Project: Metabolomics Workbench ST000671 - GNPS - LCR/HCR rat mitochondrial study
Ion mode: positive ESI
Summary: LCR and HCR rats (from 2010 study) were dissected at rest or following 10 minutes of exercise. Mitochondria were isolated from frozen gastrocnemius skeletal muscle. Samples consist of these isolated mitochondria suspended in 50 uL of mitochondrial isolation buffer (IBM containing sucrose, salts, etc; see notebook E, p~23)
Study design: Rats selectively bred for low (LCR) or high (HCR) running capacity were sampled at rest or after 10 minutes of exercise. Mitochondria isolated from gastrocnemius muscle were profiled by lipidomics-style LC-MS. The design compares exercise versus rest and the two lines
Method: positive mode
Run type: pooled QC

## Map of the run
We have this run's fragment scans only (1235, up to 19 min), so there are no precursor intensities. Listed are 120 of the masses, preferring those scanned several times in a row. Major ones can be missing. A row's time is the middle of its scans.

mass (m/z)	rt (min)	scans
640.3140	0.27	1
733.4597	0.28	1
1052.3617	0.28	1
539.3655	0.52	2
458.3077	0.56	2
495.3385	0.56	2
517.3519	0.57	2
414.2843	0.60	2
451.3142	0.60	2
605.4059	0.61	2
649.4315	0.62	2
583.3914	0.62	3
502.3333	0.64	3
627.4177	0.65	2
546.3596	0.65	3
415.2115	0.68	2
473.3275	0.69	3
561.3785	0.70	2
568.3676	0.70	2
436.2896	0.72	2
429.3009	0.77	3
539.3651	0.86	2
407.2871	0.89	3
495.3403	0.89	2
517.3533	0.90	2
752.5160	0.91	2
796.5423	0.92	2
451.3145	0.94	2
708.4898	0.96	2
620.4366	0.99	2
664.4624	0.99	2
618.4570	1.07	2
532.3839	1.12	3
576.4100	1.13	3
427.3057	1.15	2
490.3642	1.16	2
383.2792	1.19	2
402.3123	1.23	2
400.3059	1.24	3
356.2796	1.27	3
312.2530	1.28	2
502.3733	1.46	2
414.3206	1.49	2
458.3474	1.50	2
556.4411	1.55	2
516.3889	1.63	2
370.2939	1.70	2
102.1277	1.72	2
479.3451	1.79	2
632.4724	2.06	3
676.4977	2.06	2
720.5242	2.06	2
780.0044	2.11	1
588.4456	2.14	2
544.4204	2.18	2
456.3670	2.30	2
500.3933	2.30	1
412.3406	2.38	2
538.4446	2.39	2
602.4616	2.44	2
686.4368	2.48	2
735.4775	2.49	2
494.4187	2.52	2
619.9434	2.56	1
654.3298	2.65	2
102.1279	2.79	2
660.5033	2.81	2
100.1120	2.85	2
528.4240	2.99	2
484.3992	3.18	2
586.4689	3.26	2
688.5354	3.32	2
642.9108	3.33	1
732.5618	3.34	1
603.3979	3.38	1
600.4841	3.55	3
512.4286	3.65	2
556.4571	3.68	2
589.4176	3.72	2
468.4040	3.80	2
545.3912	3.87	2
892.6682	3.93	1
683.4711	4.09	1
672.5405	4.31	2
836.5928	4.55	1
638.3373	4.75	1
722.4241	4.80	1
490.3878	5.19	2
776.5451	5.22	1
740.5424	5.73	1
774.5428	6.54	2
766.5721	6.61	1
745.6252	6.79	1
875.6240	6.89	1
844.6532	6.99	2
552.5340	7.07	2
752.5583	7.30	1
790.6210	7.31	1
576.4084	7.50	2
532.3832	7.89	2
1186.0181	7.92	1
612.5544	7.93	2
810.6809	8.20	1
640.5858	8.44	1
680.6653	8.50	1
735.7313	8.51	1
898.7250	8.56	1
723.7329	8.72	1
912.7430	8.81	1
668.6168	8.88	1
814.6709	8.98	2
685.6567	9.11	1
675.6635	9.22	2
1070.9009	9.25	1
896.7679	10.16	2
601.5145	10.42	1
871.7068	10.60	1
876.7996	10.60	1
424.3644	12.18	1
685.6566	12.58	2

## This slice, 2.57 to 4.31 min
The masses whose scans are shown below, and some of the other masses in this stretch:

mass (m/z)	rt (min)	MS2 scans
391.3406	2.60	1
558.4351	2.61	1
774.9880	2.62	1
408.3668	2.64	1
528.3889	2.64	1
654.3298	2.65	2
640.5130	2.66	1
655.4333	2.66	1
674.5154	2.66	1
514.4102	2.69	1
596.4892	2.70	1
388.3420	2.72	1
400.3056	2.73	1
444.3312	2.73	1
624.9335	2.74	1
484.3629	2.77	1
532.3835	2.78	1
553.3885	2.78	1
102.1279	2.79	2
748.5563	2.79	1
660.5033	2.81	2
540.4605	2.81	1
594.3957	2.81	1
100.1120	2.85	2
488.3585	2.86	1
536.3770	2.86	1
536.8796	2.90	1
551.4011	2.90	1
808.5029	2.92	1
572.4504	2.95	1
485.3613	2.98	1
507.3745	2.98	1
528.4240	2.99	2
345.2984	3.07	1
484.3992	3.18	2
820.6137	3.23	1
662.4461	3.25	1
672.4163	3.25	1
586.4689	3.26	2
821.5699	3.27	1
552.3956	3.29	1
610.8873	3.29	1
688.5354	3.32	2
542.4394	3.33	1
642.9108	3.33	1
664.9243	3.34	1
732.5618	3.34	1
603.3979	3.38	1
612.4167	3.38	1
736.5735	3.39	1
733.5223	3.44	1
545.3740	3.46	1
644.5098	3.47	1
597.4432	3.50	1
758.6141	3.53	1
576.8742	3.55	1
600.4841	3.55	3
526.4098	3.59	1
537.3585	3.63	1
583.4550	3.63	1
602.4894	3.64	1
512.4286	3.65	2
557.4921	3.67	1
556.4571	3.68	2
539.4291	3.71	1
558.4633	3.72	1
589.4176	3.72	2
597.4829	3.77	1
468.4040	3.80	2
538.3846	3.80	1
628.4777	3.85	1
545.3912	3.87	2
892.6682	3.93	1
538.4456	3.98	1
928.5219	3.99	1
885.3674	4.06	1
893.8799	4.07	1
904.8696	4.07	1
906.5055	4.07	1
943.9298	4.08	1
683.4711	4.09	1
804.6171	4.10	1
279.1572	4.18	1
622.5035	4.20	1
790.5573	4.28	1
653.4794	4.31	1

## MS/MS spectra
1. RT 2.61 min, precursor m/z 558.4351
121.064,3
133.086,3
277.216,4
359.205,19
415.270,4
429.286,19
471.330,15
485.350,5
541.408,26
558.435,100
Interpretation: C31H60NO7+; most likely C31H56O7 as [M+NH4]+. No structure assigned.
Peak formulas, by exact mass: 121.064: C8H9O+; 277.216: C18H29O2+; 359.205: C18H31O7+; 415.270: C22H39O7+; 429.286: C23H41O7+; 471.330: C26H47O7+ loss of C5H13N; 541.408: C31H57O7+ loss of NH3; 558.435: C31H60NO7+ precursor

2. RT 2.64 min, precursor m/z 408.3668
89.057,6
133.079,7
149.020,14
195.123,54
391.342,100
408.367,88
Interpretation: C22H50NO5+; most likely C22H46O5 as [M+NH4]+. No structure assigned.
Structure candidates for C22H46O5 [M+NH4]+, most likely first: 2-[2-[2-(2-tetradecoxyethoxy)ethoxy]ethoxy]ethanol, CCCCCCCCCCCCCCOCCOCCOCCOCCO, p=0.43; something else, p=0.57
Peak formulas, by exact mass: 195.123: C8H19O5+; 391.342: C22H47O5+ loss of NH3; 408.367: C22H50NO5+ precursor

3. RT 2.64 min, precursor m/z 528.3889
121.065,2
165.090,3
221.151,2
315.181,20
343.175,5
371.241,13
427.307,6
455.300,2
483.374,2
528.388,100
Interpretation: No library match. Formula: undetermined. Low-mass fragments fit 121.065 C8H9O+.

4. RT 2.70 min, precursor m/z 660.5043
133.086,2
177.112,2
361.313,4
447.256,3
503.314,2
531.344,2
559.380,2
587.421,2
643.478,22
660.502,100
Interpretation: Tentative composition C36H70NO9+. A better scan would help confirm this.
Peak formulas, by exact mass: 643.478: C36H67O9+ loss of NH3; 660.502: C36H70NO9+ precursor

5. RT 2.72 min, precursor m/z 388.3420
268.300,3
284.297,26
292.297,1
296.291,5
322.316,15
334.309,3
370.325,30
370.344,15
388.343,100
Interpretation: Ion formula C22H46NO4+; adduct and structure open. A better scan would help confirm this.

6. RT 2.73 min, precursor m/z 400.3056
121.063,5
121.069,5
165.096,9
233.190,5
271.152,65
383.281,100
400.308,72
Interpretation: Tentative composition C22H42NO5+. The call may need more than this one scan.
Structure candidates for C22H38O5 [M+NH4]+, most likely first: Triton X-45(n=4), CC(C)(C)CC(C)(C)c1ccc(OCCOCCOCCOCCO)cc1, p=0.26; something else, p=0.74
Peak formulas, by exact mass: 383.281: C22H39O5+ loss of NH3; 400.308: C22H42NO5+ precursor

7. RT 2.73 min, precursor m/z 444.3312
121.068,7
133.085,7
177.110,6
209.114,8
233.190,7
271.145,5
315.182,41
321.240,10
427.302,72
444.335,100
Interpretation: Ion formula C24H46NO6+; adduct and structure open. A better scan would help confirm this.

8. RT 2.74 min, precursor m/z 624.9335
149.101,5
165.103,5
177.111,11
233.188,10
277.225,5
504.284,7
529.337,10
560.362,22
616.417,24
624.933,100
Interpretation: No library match. Formula: undetermined. Low-mass fragments fit 165.103 C9H13N2O+.

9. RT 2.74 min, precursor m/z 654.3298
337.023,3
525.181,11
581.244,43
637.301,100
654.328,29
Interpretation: Tentative composition C33H54NO8P2+.

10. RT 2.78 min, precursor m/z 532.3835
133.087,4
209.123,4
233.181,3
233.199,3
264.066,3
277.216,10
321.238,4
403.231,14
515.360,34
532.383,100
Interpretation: Tentatively CC(C)(C)CC(C)(C)c1ccc(OCCOCCOCCOCCOCCOCCOCCO)cc1 or a related isomer (C28H50O8, [M+NH4]+). Likely class: Benzene and substituted derivatives.
Structure candidates for C28H50O8 [M+NH4]+, most likely first: CC(C)(C)CC(C)(C)c1ccc(OCCOCCOCCOCCOCCOCCOCCO)cc1, p=0.40; CCCCCC(C)(C)c1ccc(OCCOCCOCCOCCOCCOCCOCCO)cc1, p=0.03; something else, p=0.57
Peak formulas, by exact mass: 277.216: C18H29O2+; 403.231: C20H35O8+; 515.360: C28H51O8+ loss of NH3; 532.383: C28H54NO8+ precursor

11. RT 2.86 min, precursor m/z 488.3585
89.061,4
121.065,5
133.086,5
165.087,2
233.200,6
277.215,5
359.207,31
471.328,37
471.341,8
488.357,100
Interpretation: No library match. Formula: undetermined. Low-mass fragments fit 133.086 C6H13O3+, 121.065 C8H9O+.

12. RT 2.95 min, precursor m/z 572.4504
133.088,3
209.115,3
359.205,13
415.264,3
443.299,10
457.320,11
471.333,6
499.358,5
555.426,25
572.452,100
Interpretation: C32H62NO7+; most likely C32H58O7 as [M+NH4]+. No structure assigned.
Structure candidates for C32H58O7 [M+NH4]+, most likely first: CCCCCCOCCOCCOCCOCCOCCOCCOc1ccc(C(C)(C)CC(C)(C)C)cc1 (in silico), p=0.18; something else, p=0.82
Peak formulas, by exact mass: 359.205: C18H31O7+; 443.299: C24H43O7+; 471.333: C26H47O7+; 555.426: C32H59O7+ loss of NH3; 572.452: C32H62NO7+ precursor

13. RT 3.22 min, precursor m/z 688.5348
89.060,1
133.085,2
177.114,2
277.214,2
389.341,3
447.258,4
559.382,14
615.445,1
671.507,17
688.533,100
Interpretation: C38H74NO9+; most likely C38H70O9 as [M+NH4]+. No structure assigned.
Structure candidates for C38H70O9 [M+NH4]+, most likely first: CC(C)(C)CC(C)(C)c1ccc(OCCOCCOCCOCCOCCOCCOCCOCCO)c(C(C)(C)CC(C)(C)C)c1 (in silico), p=0.20; something else, p=0.80
Peak formulas, by exact mass: 447.258: C22H39O9+; 559.382: C30H55O9+; 615.445: C34H63O9+ loss of C4H11N; 671.507: C38H71O9+ loss of NH3; 688.533: C38H74NO9+ precursor

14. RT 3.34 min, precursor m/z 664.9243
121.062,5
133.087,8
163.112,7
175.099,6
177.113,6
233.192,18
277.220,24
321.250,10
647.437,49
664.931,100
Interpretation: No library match. Formula: undetermined. Low-mass fragments fit 163.112 C11H15O+.

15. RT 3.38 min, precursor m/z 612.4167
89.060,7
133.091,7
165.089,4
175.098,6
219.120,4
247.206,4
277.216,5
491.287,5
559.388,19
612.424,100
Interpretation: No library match. Formula: undetermined. Low-mass fragments fit 89.060 C4H9O2+.

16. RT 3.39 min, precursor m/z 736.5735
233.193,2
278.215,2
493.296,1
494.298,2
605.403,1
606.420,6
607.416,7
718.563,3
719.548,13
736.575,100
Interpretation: Tentative composition C40H81NO8P+. What was isolated is the M+2 isotope of that ion.

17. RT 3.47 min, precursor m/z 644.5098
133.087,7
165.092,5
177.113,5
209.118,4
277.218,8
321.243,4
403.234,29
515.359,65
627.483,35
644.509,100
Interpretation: C36H70NO8+; most likely C36H66O8 as [M+NH4]+. No structure assigned.
Structure candidates for C36H66O8 [M+NH4]+, most likely first: CC(C)(C)CC(C)(C)c1ccc(OCCOCCOCCOCCOCCOCCOCCO)c(C(C)(C)CC(C)(C)C)c1 (in silico), p=0.17; CCCCCCCCOCCOCCOCCOCCOCCOCCOCCOc1ccc(C(C)(C)CC(C)(C)C)cc1 (in silico), p=0.05; something else, p=0.78
Peak formulas, by exact mass: 165.092: C10H13O2+; 209.118: C12H17O3+; 277.218: C18H29O2+; 321.243: C20H33O3+; 403.234: C20H35O8+; 515.359: C28H51O8+; 627.483: C36H67O8+ loss of NH3; 644.509: C36H70NO8+ precursor

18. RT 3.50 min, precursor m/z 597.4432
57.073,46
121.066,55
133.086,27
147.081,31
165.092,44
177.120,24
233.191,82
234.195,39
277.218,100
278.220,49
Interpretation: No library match. Formula: undetermined. Low-mass fragments fit 165.092 C10H13O2+, 133.086 C6H13O3+.

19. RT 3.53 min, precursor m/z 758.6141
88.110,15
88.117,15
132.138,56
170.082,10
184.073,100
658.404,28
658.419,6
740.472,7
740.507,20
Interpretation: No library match. Formula: undetermined. Low-mass fragments fit 170.082 C8H12NO3+, 132.138 C7H18NO+.

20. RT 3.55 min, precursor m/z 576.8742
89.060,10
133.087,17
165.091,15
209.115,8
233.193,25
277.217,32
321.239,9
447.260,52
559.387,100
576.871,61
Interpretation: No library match. Formula: undetermined. Low-mass fragments fit 133.087 C6H13O3+, 89.060 C4H9O2+.

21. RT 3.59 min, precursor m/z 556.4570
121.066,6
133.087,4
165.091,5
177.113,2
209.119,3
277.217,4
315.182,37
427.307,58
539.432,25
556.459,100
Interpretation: C32H62NO6+; most likely C32H58O6 as [M+NH4]+. No structure assigned.
Structure candidates for C32H58O6 [M+NH4]+, most likely first: CCCCCCCCOCCOCCOCCOCCOCCOc1ccc(C(C)(C)CC(C)(C)C)cc1 (in silico), p=0.13; CCCCC(CC)COCCOCCOCCOCCOCCOc1ccc(C(C)(C)CC(C)(C)C)cc1 (in silico), p=0.06; something else, p=0.81
Peak formulas, by exact mass: 121.066: C8H9O+; 165.091: C10H13O2+; 277.217: C18H29O2+; 315.182: C16H27O6+; 427.307: C24H43O6+; 539.432: C32H59O6+ loss of NH3; 556.459: C32H62NO6+ precursor

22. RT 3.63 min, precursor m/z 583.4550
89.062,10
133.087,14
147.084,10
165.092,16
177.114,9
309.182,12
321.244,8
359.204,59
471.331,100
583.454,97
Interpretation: Ion formula C34H63O7+; adduct and structure open. Another ion of the same compound would help confirm this.
Peak formulas, by exact mass: 165.092: C10H13O2+; 321.244: C20H33O3+; 471.331: C26H47O7+; 583.454: C34H63O7+ precursor

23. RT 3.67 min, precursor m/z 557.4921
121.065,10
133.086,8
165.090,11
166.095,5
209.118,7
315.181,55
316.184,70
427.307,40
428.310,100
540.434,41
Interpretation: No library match. Formula: undetermined. Low-mass fragments fit 133.086 C6H13O3+, 121.065 C8H9O+.

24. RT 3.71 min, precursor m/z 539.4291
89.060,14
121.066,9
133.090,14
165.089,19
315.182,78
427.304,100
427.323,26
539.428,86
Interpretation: Appears at about the same time as scan 21, and together they fit one molecule, C32H58O6, as [M+NH4]+ there and [M+H]+ here. The ion is then C32H59O6+.
Peak formulas, by exact mass: 121.066: C8H9O+; 315.182: C16H27O6+; 427.304: C24H43O6+; 539.428: C32H59O6+ precursor

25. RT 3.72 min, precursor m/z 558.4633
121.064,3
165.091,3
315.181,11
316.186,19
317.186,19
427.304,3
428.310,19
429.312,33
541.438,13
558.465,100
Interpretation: Tentative composition C32H62NO6+. What was isolated is the M+2 isotope of that ion.

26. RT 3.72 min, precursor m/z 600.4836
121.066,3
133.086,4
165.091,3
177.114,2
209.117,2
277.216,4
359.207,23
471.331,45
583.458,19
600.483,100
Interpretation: C34H66NO7+; most likely C34H62O7 as [M+NH4]+. No structure assigned.
Structure candidates for C34H62O7 [M+NH4]+, most likely first: CCCCCCCCOCCOCCOCCOCCOCCOCCOc1ccc(C(C)(C)CC(C)(C)C)cc1 (in silico), p=0.10; CC(C)(C)CC(C)(C)c1ccc(OCCOCCOCCOCCOCCOCCO)c(C(C)(C)CC(C)(C)C)c1 (in silico), p=0.09; something else, p=0.81
Peak formulas, by exact mass: 165.091: C10H13O2+; 209.117: C12H17O3+; 277.216: C18H29O2+; 359.207: C18H31O7+; 471.331: C26H47O7+; 583.458: C34H63O7+ loss of NH3; 600.483: C34H66NO7+ precursor

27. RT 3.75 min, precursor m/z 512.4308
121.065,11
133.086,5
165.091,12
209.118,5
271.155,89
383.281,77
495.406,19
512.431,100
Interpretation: C30H58NO5+; most likely C30H54O5 as [M+NH4]+. No structure assigned.
Structure candidates for C30H54O5 [M+NH4]+, most likely first: CCCCCCCCOCCOCCOCCOCCOc1ccc(C(C)(C)CC(C)(C)C)cc1 (in silico), p=0.13; something else, p=0.87
Peak formulas, by exact mass: 121.065: C8H9O+; 165.091: C10H13O2+; 209.118: C12H17O3+; 271.155: C14H23O5+; 383.281: C22H39O5+; 495.406: C30H55O5+ loss of NH3; 512.431: C30H58NO5+ precursor

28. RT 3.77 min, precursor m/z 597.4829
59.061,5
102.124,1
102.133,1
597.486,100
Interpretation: Ion formula C34H65N2O6+; adduct and structure open. Another ion of the same compound would help confirm this.
Peak formulas, by exact mass: 59.061: C2H7N2+; 597.486: C34H65N2O6+ precursor

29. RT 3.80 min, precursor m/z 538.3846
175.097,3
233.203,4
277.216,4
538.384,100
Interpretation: Tentative composition C27H57NO7P+.
Peak formulas, by exact mass: 175.097: C8H15O4+; 277.216: C18H29O2+; 538.384: C27H57NO7P+ precursor

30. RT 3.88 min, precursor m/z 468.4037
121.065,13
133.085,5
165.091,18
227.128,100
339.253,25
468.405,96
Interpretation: Tentative composition C28H54NO4+.
Peak formulas, by exact mass: 121.065: C8H9O+; 165.091: C10H13O2+; 227.128: C12H19O4+; 339.253: C20H35O4+; 468.405: C28H54NO4+ precursor

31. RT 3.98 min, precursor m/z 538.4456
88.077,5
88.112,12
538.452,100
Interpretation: Reads as siloxane background ion. A better scan would help confirm this.

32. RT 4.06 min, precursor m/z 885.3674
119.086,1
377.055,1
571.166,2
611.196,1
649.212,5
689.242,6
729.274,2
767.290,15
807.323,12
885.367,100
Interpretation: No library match. Formula: undetermined. Losses from the precursor: C6H6 to 807.323. Low-mass fragments fit 119.086 C9H11+.

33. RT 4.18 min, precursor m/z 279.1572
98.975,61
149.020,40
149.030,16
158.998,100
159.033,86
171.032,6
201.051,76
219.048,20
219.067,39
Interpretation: Reads as calcium adduct ion (CaC10H27N2O4+).

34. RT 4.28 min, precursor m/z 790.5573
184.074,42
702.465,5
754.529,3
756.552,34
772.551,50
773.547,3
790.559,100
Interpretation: Tentative composition C42H81NO10P+.
Peak formulas, by exact mass: 184.074: C5H15NO4P+; 772.551: C42H79NO9P+ loss of H2O; 790.559: C42H81NO10P+ precursor

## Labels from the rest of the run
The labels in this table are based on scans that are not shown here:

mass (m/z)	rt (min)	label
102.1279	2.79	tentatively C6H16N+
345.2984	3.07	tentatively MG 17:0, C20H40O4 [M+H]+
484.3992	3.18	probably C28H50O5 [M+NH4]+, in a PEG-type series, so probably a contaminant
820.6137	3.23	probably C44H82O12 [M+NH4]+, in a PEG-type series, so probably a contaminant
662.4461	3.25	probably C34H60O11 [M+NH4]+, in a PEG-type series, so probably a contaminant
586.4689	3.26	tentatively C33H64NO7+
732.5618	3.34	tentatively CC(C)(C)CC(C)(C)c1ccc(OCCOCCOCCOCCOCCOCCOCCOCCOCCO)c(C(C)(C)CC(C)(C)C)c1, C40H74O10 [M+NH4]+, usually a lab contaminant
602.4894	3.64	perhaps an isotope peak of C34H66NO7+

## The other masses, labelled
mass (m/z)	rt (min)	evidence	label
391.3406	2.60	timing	probably [M+H]+ of the molecule that gives 408.3668 (C22H46O5)
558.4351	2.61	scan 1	probably C31H56O7 [M+NH4]+, in a PEG-type series, so probably a contaminant
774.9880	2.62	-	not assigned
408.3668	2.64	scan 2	probably C22H46O5 [M+NH4]+
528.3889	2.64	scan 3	not assigned
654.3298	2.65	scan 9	tentatively C33H54NO8P2+
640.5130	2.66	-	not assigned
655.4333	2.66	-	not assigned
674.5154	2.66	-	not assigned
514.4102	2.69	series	probably an ethoxylated polymer, in a series with steps of C2H4O
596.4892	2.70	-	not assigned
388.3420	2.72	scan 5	probably C22H46NO4+
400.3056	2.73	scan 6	tentatively C22H42NO5+
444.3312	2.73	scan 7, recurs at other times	probably C24H46NO6+ (perhaps background, or a peak's tail)
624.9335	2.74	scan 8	not assigned
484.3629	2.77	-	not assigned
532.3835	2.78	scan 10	tentatively CC(C)(C)CC(C)(C)c1ccc(OCCOCCOCCOCCOCCOCCOCCO)cc1 or an isomer, C28H50O8 [M+NH4]+, usually a lab contaminant
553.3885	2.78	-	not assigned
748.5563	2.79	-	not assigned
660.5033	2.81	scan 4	tentatively C36H70NO9+, in a PEG-type series, so probably a contaminant
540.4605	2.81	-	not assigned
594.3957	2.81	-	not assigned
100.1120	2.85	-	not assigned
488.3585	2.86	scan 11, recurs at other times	not assigned (perhaps background, or a peak's tail)
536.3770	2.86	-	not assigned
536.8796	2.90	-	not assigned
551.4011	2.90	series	probably an ethoxylated polymer, in a series with steps of C2H4O
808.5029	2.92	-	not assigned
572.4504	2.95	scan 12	probably C32H58O7 [M+NH4]+, in a PEG-type series, so probably a contaminant
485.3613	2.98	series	probably an ethoxylated polymer, in a series with steps of C2H4O
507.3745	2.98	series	probably an ethoxylated polymer, in a series with steps of C2H4O
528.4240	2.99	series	probably an ethoxylated polymer, in a series with steps of C2H4O
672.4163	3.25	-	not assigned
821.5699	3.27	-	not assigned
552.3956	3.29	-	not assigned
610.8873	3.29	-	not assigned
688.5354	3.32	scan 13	probably C38H70O9 [M+NH4]+, in a PEG-type series, so probably a contaminant
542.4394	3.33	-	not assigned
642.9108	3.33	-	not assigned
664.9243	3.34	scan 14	not assigned
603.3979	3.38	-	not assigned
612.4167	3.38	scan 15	not assigned
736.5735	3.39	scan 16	perhaps an isotope peak of C40H81NO8P+
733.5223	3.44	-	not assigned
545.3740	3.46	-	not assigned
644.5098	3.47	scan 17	probably C36H66O8 [M+NH4]+, in a PEG-type series, so probably a contaminant
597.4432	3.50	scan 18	not assigned
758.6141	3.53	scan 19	not assigned
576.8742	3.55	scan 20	not assigned
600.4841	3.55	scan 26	probably C34H62O7 [M+NH4]+, in a PEG-type series, so probably a contaminant
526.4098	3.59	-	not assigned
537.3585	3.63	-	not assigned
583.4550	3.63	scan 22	probably C34H63O7+
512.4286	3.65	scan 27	probably C30H54O5 [M+NH4]+
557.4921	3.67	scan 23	not assigned
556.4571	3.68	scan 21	probably C32H58O6 [M+NH4]+, in a PEG-type series, so probably a contaminant
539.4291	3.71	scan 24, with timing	probably [M+H]+ of the molecule that gives 556.4571 (C32H58O6), in a PEG-type series, so probably a contaminant
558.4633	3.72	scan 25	perhaps an isotope peak of C32H62NO6+
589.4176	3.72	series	probably an ethoxylated polymer, in a series with steps of C2H4O
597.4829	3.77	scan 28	probably C34H65N2O6+
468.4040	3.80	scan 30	tentatively C28H54NO4+
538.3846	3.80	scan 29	tentatively C27H57NO7P+
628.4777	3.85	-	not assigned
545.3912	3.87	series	probably an ethoxylated polymer, in a series with steps of C2H4O
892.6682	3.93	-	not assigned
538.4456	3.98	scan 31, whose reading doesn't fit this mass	not assigned
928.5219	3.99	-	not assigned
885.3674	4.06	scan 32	not assigned
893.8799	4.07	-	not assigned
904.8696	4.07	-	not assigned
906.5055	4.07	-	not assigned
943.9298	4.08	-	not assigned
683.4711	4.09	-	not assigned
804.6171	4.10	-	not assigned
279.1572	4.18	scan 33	probably a calcium adduct ion
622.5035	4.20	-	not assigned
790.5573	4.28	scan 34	tentatively C42H81NO10P+
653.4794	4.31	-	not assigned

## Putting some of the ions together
- At 2.64 min, 2 masses probably come from one molecule, C22H46O5: 408.3668 [M+NH4]+ and 391.3406 [M+H]+.
- At 3.68 min, 2 masses probably come from one molecule, C32H58O6, in a PEG-type series, so probably a contaminant: 556.4571 [M+NH4]+ and 539.4291 [M+H]+.